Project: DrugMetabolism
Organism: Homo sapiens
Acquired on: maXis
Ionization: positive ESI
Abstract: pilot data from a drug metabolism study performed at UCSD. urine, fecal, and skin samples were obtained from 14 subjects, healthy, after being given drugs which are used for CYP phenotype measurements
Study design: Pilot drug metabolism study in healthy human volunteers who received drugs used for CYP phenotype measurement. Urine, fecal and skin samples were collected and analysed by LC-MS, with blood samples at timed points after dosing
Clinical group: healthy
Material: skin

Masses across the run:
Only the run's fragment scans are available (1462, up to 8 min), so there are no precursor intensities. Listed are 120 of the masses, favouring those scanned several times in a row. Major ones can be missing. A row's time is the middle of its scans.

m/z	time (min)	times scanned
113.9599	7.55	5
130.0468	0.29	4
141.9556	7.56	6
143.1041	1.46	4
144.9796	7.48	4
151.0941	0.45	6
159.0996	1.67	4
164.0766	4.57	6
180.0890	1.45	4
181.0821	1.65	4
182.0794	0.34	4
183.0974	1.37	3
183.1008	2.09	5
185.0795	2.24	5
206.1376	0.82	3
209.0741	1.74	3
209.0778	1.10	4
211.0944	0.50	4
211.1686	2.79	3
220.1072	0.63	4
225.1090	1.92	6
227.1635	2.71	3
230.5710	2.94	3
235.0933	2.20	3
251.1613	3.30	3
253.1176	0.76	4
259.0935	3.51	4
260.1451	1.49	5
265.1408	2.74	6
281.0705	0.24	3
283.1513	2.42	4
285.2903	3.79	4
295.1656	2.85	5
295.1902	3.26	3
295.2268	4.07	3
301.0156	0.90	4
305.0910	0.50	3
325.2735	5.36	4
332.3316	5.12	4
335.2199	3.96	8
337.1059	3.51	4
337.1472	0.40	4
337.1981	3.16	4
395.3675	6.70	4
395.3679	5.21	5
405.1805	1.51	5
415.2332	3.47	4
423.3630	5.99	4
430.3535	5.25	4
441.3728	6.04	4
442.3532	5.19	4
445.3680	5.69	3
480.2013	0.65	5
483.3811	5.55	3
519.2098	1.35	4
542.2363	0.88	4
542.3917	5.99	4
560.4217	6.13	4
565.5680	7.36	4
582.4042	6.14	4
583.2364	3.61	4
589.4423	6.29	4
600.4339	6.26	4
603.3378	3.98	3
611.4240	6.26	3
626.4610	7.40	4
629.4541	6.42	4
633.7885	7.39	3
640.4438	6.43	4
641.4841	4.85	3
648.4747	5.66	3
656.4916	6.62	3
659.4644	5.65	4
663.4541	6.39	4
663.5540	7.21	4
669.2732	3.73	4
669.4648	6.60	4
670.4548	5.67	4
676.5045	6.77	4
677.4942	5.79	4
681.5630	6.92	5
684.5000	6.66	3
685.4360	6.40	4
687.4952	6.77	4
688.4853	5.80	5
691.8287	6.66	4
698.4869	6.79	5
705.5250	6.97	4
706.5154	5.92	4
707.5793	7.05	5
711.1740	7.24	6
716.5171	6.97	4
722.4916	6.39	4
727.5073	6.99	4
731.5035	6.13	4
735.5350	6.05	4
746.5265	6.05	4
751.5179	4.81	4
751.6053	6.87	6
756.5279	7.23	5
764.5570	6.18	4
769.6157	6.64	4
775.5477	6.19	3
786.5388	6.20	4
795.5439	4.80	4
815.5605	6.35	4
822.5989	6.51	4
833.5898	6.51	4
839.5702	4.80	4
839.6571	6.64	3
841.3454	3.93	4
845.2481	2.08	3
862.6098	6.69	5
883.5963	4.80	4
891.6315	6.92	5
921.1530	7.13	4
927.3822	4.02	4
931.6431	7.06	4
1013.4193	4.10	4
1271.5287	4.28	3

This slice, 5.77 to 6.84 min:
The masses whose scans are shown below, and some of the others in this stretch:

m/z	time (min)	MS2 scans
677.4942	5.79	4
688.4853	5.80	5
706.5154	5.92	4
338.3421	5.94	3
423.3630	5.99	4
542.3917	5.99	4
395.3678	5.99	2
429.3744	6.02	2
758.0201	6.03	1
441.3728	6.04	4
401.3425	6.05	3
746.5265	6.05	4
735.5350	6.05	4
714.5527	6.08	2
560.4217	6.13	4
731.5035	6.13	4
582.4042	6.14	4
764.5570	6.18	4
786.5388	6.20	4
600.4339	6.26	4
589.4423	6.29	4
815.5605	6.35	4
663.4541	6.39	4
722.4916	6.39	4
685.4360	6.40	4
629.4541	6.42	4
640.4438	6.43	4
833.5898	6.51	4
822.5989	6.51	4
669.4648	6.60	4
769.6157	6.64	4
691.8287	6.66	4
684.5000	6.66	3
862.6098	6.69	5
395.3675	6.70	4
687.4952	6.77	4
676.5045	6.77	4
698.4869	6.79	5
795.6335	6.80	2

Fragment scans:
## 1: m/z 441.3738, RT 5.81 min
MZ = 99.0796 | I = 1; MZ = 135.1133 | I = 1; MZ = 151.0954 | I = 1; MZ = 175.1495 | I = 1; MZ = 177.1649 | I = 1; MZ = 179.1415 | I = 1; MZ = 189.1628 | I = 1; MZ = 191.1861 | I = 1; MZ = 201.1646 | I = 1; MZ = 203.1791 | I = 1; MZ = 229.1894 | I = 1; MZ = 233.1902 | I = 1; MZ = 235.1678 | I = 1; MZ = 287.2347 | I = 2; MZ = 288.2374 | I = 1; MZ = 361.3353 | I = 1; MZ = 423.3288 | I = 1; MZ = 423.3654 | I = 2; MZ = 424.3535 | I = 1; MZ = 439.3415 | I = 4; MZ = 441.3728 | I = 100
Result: Ion formula probably C30H49O2+.

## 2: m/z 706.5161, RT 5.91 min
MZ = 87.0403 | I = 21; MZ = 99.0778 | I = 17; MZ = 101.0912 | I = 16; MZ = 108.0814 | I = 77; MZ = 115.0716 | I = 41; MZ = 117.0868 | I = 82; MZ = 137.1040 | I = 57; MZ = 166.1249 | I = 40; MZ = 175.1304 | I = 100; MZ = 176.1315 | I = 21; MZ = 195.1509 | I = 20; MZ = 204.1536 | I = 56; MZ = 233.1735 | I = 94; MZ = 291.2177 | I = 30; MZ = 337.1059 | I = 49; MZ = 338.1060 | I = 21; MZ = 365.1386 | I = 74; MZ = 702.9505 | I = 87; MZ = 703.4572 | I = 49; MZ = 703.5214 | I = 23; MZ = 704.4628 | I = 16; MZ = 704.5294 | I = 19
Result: Ion formula probably C41H73NO6P+. This ion alone may not settle the call.

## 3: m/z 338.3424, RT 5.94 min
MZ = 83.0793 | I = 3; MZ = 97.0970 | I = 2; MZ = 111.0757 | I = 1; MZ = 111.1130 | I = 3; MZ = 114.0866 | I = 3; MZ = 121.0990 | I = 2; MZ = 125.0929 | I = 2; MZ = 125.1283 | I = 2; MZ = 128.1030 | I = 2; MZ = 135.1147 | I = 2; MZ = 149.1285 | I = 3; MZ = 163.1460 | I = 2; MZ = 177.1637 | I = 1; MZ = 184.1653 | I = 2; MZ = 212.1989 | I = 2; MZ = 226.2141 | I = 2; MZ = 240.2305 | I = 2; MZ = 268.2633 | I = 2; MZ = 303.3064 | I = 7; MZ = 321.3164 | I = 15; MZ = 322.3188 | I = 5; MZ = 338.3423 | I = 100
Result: Tentatively the lipid FA 22:1 amide (C22H43NO, [M+H]+). Confidence 0.57.

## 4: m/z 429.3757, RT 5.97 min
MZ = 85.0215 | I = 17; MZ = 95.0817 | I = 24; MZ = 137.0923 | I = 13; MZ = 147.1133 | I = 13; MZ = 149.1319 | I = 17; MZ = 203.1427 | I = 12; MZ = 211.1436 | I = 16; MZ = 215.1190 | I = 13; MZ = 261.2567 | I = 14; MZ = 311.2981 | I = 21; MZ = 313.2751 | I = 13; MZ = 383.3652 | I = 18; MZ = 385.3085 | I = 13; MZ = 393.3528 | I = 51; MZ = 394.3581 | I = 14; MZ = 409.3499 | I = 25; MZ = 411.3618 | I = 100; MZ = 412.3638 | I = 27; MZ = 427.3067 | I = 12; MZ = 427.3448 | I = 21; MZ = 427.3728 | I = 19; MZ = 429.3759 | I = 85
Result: Ion formula probably C29H49O2+.

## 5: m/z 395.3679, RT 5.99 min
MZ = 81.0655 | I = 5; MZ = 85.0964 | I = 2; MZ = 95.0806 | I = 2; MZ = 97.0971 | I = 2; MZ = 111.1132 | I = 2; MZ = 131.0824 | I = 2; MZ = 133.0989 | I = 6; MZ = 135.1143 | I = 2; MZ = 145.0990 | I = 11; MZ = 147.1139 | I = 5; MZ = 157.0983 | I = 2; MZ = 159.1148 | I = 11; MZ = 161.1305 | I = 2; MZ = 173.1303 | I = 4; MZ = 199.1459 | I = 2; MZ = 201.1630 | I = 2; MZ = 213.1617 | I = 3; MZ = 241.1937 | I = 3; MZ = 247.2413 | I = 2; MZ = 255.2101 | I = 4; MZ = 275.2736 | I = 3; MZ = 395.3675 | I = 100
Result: Ion formula probably C29H47+. Confidence 0.88.
Structure candidates, most likely first:
- Ikshusterol, CCC(CCC(C)C1CCC2C3C(O)C=C4CC(O)CCC4(C)C3CCC12C)C(C)C as [M+H-2H2O]+, p=0.19
- Stigmast-4-ene-3,6-diol, CCC(CCC(C)C1CCC2C3CC(O)C4=CC(O)CCC4(C)C3CCC12C)C(C)C as [M+H-2H2O]+, p=0.04
- CCC(CCC(C)C1CCC2C3C=CC4=CC=CCC4(C)C3CCC12C)C(C)C as [M+H]+, p=0.04
- something else, p=0.73

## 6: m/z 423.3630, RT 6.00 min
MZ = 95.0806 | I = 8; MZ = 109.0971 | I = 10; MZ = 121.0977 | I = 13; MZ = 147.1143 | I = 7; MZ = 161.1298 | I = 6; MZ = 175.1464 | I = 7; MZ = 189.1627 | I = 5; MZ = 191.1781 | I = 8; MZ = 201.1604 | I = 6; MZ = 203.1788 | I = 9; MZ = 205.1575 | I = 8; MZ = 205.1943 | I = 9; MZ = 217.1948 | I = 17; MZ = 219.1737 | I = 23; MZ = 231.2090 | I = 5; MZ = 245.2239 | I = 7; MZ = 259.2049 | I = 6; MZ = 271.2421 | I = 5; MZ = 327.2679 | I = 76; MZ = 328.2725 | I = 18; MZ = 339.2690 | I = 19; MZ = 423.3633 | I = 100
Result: Ion C30H47O+, likely [M+H]+ of C30H46O; structure open. Confidence 0.85.

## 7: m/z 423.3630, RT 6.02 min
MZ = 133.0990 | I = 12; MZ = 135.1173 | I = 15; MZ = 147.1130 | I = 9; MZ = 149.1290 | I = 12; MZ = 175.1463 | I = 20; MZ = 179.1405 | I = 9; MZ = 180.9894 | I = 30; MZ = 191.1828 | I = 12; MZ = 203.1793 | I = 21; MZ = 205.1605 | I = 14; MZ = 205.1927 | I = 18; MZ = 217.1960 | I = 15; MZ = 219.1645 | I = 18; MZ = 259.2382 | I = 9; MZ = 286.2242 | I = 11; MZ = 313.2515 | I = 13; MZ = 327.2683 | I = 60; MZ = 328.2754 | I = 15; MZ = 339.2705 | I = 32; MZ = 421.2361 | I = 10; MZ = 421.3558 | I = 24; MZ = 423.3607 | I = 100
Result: Ion formula probably C30H47O+. A better scan would help confirm this.

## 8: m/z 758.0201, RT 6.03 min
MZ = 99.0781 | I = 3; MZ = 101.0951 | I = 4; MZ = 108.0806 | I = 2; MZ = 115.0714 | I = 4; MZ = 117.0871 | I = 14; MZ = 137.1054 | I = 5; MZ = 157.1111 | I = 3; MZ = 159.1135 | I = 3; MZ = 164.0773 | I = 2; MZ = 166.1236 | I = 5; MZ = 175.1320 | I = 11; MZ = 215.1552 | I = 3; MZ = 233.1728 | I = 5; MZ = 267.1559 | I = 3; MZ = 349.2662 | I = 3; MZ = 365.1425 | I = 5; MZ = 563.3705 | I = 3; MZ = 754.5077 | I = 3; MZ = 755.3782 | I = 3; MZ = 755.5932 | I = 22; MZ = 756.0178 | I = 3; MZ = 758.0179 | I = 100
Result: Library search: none. No formula scored well. By mass alone: 166.1236 C10H16NO+, 108.0806 C7H10N+.

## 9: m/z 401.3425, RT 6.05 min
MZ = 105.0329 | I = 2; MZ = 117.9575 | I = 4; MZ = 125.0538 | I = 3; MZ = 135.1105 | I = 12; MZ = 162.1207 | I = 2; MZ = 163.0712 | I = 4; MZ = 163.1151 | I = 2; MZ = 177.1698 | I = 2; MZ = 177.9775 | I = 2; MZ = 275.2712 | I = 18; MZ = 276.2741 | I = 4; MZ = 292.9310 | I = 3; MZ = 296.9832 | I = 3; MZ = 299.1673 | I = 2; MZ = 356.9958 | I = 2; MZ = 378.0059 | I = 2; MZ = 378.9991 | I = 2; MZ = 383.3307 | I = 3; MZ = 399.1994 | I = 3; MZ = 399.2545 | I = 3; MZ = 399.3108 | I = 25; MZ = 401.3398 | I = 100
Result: Ion formula probably C27H45O2+. A better scan would help confirm this.

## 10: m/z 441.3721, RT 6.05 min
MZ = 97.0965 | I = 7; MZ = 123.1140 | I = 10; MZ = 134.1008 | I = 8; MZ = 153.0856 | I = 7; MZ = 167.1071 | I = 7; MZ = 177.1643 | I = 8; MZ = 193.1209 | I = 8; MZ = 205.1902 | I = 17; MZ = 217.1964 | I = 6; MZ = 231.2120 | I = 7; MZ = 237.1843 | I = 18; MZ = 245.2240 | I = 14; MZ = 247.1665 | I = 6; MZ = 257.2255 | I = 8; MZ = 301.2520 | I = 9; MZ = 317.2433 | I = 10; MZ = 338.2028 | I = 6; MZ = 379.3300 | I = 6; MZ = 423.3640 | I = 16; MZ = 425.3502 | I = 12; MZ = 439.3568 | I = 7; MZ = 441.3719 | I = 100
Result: Ion formula probably C30H49O2+.

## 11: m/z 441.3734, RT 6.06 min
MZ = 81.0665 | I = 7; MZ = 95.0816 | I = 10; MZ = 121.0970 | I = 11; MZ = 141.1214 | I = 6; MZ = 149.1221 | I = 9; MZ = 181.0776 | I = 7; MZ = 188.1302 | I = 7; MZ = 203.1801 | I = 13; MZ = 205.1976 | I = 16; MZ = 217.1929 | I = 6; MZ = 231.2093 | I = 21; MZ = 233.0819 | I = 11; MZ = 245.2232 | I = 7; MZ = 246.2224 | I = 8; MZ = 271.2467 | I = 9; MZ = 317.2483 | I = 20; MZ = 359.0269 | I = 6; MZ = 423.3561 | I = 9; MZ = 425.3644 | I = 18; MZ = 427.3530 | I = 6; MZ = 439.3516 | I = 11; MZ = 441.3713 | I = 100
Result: Composition C30H49O2+; not identified further.

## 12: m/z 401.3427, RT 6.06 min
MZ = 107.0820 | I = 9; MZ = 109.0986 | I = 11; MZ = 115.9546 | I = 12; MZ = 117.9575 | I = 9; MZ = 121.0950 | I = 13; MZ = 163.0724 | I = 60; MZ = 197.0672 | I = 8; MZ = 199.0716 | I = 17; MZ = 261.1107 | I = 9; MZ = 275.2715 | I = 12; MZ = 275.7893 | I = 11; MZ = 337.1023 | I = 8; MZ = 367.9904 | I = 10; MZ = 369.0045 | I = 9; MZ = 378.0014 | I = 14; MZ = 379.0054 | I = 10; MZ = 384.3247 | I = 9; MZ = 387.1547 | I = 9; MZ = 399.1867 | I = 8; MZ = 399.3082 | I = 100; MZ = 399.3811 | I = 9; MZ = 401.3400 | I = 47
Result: Ion formula probably C27H45O2+. A better scan would help confirm this. Much of the strong signal is not assigned to this ion.

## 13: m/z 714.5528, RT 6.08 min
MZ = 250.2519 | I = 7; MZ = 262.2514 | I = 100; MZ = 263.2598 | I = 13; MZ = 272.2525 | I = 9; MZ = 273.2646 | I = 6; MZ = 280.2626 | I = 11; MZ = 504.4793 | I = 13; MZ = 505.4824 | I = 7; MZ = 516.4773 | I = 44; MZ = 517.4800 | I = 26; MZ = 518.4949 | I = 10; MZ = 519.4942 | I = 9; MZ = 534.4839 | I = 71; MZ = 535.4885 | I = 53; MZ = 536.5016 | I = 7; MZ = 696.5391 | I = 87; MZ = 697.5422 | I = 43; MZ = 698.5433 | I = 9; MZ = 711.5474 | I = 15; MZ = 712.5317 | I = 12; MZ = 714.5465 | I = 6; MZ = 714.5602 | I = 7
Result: Tentatively the lipid HexCer 34:2;O3 (C40H75NO9, [M+H]+). Confidence 0.59.

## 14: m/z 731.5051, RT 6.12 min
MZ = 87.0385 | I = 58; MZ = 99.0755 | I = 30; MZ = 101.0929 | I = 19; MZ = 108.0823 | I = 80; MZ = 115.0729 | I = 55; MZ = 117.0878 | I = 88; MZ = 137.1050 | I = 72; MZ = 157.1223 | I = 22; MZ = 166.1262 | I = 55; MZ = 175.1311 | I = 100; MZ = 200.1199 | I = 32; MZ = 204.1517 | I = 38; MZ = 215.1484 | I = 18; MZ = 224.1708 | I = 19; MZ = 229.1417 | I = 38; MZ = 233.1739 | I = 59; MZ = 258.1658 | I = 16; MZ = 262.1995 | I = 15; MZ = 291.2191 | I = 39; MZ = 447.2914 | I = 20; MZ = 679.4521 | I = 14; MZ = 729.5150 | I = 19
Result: Ion formula probably C41H73NaO7P+. This ion alone may not settle the call. Much of the strong signal is not assigned to this ion.

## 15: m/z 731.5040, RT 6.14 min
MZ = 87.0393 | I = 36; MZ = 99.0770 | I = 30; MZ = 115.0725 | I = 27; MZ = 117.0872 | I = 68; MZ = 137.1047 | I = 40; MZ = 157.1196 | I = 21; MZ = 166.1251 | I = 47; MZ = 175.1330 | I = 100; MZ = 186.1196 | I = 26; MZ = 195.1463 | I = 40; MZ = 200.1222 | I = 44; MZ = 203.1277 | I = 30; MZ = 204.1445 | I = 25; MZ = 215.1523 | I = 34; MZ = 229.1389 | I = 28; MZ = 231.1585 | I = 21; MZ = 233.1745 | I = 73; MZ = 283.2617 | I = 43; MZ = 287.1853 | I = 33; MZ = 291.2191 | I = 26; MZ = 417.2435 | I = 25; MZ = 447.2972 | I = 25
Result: Ion formula probably C41H73NaO7P+. This ion alone may not settle the call.

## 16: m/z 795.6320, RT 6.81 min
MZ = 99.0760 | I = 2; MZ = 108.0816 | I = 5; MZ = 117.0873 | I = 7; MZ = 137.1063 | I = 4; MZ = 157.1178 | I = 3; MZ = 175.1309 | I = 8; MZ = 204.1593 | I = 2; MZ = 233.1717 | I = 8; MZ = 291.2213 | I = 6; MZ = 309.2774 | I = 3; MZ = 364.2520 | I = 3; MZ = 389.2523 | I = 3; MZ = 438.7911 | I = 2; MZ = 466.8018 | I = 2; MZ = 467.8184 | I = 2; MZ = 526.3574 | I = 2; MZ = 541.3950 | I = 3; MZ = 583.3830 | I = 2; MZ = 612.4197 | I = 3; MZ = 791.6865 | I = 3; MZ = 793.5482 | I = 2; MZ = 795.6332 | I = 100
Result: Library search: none. No formula scored well. By mass alone: 108.0816 C7H10N+.

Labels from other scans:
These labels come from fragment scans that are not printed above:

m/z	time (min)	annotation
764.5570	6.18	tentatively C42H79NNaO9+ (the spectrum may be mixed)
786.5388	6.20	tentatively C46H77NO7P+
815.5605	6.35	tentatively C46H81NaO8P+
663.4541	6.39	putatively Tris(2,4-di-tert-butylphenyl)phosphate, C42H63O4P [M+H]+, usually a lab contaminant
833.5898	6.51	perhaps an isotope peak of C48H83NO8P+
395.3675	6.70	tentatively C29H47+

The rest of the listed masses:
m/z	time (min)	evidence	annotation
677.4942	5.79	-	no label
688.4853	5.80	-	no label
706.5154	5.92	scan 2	tentatively C41H73NO6P+
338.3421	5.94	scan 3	tentatively FA 22:1 amide, C22H43NO [M+H]+, usually a lab contaminant
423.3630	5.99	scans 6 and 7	probably C30H46O [M+H]+
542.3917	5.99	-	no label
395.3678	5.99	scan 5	tentatively C29H47+
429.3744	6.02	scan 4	tentatively C29H49O2+
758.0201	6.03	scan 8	no label
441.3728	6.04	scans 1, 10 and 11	tentatively C30H49O2+
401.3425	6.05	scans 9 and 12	tentatively C27H45O2+
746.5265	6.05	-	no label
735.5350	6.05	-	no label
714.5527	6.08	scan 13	tentatively HexCer 34:2;O3, C40H75NO9 [M+H]+
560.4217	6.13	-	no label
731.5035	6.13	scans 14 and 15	tentatively C41H73NaO7P+ (the spectrum may be mixed)
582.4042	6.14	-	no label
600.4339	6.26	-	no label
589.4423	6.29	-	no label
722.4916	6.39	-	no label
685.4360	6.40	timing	probably [M+Na]+ of the molecule that gives 663.4541 (putatively Tris(2,4-di-tert-butylphenyl)phosphate), usually a lab contaminant
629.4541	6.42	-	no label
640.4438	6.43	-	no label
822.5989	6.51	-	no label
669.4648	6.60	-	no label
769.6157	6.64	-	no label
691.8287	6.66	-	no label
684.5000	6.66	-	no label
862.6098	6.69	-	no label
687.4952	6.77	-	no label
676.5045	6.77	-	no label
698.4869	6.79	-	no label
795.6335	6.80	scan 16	no label

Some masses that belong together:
- At 6.39 min, 2 masses probably come from one molecule, putatively Tris(2,4-di-tert-butylphenyl)phosphate (C42H63O4P), usually a lab contaminant: 663.4541 [M+H]+ and 685.4360 [M+Na]+.